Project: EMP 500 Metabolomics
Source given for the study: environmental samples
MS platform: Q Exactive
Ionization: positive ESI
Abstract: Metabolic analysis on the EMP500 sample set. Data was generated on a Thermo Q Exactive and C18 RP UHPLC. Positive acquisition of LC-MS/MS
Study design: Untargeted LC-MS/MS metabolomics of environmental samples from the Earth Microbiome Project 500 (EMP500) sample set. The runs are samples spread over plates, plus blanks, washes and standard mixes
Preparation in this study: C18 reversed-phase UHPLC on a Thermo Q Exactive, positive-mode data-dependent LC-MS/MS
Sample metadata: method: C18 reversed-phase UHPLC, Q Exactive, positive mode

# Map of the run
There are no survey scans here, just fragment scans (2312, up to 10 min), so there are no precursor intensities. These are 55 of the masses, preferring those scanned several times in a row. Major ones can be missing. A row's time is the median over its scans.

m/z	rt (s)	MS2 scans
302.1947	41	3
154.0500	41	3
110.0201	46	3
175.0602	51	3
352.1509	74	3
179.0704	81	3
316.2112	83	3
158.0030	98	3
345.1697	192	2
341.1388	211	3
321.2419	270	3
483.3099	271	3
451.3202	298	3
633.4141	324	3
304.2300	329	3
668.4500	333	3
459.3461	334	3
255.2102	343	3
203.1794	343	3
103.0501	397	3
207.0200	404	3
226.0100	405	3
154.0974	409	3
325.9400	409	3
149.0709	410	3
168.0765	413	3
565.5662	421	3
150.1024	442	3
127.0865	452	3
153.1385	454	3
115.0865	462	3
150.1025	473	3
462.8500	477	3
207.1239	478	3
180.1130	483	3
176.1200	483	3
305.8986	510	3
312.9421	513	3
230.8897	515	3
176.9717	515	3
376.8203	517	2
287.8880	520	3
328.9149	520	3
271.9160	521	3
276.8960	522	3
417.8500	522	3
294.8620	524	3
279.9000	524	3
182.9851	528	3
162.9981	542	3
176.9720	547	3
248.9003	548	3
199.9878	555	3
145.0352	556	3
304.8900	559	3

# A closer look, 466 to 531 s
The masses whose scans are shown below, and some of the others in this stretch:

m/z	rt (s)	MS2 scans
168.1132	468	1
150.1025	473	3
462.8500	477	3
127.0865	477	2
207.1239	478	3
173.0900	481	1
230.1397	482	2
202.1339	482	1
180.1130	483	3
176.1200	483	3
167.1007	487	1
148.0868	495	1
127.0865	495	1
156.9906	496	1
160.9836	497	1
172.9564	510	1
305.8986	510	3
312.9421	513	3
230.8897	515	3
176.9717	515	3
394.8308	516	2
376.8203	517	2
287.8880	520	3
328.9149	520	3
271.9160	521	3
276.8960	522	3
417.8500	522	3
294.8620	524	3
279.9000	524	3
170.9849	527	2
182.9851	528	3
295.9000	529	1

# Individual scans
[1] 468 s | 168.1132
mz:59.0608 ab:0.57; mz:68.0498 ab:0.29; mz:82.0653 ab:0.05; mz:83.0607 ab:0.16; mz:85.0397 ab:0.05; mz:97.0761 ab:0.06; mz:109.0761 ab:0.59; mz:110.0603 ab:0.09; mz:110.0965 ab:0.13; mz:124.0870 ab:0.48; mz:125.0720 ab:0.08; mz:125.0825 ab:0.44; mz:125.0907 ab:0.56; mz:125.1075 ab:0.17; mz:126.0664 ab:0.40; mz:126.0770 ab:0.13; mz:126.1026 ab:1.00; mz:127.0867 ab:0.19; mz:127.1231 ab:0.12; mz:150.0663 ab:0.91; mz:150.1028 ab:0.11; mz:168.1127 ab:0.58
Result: Ion formula probably C8H14N3O+. Confidence 0.59.
Annotated peaks:
- 59.0608 C2H7N2+
- 68.0498 C4H6N+
- 82.0653 C5H8N+ loss of C3H6N2O
- 83.0607 C4H7N2+ loss of C4H7NO
- 85.0397 C3H5N2O+ loss of C5H9N
- 97.0761 C5H9N2+ loss of C3H5NO
- 109.0761 C6H9N2+ loss of C2H5NO
- 110.0603 C6H8NO+ loss of C2H6N2
- 110.0965 C7H12N+ loss of CH2N2O
- 124.0870 C6H10N3+ loss of C2H4O
- 125.0720 C6H9N2O+ loss of C2H5N
- 125.1075 C7H13N2+ loss of HNCO
- 126.0664 C5H8N3O+ loss of C3H6
- 126.1026 C6H12N3+ loss of C2H2O
- 127.0867 C6H11N2O+ loss of C2H3N
- 150.1028 C8H12N3+ loss of H2O
- 168.1127 precursor

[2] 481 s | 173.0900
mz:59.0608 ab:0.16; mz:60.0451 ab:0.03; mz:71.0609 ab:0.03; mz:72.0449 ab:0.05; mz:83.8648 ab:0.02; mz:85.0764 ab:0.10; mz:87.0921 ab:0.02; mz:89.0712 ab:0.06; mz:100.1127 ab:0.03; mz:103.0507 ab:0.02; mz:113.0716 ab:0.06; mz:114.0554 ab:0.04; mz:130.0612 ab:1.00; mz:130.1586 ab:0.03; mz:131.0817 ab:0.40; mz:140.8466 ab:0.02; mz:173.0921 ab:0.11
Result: Likely formula C7H12N2O3 ([M+H]+, ion C7H13N2O3+).

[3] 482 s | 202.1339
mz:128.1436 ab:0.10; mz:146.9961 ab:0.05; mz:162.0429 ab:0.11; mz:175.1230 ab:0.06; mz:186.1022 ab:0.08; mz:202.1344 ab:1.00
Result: Composition C12H16N3+; not identified further. This scan alone may not settle the call.

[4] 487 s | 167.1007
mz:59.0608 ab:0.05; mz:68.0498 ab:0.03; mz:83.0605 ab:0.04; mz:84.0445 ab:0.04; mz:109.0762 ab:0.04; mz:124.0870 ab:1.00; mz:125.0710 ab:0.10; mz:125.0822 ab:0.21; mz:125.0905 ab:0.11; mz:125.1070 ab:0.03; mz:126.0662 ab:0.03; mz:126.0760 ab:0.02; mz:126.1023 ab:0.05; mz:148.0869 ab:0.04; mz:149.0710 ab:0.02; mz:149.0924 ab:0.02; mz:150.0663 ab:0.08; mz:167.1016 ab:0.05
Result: Likely formula C8H11N3O ([M+H]+, ion C8H12N3O+). The selected precursor is its M+1 isotope peak. Confidence 0.77.

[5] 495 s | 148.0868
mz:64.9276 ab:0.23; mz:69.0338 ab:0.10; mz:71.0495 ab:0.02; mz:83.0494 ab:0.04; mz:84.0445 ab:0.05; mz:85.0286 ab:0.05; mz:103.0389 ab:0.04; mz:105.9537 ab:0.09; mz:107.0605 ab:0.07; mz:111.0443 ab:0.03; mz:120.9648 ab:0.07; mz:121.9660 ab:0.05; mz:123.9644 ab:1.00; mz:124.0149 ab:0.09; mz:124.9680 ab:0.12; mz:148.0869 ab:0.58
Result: Ion formula probably C8H10N3+. May be an in-source fragment. Much of the strong signal is not assigned to this ion.

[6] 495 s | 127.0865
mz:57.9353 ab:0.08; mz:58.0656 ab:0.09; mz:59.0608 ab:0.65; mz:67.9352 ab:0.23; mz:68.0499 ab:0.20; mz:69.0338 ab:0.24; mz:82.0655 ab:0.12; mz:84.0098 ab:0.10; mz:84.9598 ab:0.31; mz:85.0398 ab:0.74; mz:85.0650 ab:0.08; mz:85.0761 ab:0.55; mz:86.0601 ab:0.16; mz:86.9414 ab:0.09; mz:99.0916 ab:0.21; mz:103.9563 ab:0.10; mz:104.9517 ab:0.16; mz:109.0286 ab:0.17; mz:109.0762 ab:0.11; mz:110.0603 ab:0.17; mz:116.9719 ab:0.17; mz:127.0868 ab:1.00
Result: Likely formula C6H10N2O ([M+H]+, ion C6H11N2O+). Confidence 0.89.
Ranked candidates for C6H10N2O [M+H]+:
- 2,4-dimethyl-4,5-dihydro-1H-pyrimidin-6-one, CC1=NC(C)CC(=O)N1, p=0.45
- 2-methyl-1,4,5,6-tetrahydro-1,3-diazepin-7-one, CC1=NCCCC(=O)N1, p=0.06
- none of these, p=0.49
Annotated peaks:
- 58.0656 C3H8N+ loss of C3H3NO
- 59.0608 C2H7N2+ loss of C4H4O
- 68.0499 C4H6N+ loss of C2H5NO
- 69.0338 C4H5O+ loss of C2H6N2
- 82.0655 C5H8N+ loss of CH3NO
- 85.0398 C3H5N2O+ loss of C3H6
- 85.0650 C5H9O+ loss of CH2N2
- 85.0761 C4H9N2+ loss of C2H2O
- 86.0601 C4H8NO+ loss of C2H3N
- 99.0916 C5H11N2+ loss of CO
- 109.0762 C6H9N2+ loss of H2O
- 110.0603 C6H8NO+ loss of NH3
- 127.0868 precursor

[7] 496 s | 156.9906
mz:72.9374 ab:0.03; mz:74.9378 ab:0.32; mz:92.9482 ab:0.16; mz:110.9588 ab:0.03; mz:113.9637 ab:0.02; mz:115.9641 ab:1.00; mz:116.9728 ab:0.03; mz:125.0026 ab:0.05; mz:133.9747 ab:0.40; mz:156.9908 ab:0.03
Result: Likely inorganic or metal-containing ion. Confidence 0.80.

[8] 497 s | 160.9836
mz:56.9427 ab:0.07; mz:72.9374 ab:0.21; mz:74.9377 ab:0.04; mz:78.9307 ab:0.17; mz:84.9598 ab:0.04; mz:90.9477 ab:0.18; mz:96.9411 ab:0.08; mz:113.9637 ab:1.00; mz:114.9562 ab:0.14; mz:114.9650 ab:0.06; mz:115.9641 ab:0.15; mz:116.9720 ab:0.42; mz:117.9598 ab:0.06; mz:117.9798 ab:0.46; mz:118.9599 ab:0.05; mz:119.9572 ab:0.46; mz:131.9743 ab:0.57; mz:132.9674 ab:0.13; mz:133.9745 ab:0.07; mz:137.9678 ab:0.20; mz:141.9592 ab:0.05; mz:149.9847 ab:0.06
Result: Likely inorganic or metal-containing ion. Confidence 0.80.

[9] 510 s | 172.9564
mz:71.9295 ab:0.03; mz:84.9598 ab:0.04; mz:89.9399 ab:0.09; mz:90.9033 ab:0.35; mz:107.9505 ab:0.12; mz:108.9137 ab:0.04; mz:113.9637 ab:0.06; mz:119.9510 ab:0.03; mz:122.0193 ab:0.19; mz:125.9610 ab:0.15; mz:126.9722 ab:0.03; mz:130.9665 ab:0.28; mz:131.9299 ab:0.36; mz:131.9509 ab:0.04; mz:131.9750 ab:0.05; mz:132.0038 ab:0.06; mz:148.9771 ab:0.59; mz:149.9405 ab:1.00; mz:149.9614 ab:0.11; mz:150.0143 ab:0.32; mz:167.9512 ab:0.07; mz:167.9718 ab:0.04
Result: Likely inorganic or metal-containing ion. Confidence 0.80.

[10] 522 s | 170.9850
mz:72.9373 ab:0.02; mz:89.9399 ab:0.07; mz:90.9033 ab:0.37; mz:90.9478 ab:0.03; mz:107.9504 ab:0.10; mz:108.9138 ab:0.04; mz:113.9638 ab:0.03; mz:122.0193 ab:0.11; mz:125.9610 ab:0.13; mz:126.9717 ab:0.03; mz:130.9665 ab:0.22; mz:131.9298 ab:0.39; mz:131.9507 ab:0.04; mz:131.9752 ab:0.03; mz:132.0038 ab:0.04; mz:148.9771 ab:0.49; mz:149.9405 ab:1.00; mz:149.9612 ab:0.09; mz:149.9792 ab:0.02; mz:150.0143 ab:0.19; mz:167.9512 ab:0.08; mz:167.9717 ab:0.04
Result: Likely inorganic or metal-containing ion. Confidence 0.80.

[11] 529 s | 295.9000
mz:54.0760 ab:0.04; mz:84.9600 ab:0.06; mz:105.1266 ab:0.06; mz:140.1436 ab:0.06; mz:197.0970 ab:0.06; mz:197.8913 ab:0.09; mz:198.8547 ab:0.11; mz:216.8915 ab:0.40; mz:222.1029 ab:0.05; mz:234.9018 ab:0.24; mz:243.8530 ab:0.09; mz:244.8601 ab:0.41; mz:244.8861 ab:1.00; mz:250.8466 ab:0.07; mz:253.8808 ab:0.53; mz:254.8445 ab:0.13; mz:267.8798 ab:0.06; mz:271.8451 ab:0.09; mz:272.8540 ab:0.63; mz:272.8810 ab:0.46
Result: Likely inorganic or metal-containing ion. Confidence 0.80.

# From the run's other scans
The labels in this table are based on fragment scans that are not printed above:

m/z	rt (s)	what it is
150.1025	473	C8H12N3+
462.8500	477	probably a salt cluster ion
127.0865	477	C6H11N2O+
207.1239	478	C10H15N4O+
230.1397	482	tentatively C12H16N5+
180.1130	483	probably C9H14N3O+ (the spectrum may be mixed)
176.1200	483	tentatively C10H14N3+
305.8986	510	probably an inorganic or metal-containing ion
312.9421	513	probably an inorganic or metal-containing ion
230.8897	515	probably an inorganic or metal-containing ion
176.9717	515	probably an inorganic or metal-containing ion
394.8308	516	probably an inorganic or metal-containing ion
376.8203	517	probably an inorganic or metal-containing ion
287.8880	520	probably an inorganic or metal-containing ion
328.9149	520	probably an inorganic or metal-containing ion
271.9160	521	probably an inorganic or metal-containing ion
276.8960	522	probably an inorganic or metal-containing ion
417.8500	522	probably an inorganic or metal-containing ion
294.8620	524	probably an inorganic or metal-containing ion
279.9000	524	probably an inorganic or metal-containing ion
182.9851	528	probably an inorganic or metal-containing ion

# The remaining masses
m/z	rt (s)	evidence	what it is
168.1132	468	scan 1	tentatively C8H14N3O+
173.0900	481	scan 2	probably C7H12N2O3 [M+H]+
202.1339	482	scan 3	probably C12H16N3+
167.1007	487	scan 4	perhaps an isotope peak of C8H12N3O+
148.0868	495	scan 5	tentatively C8H10N3+ (the spectrum may be mixed)
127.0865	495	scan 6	probably C6H10N2O [M+H]+
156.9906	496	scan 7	probably an inorganic or metal-containing ion
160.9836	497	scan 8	probably an inorganic or metal-containing ion
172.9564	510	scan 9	probably an inorganic or metal-containing ion
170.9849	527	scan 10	probably an inorganic or metal-containing ion
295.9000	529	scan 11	probably an inorganic or metal-containing ion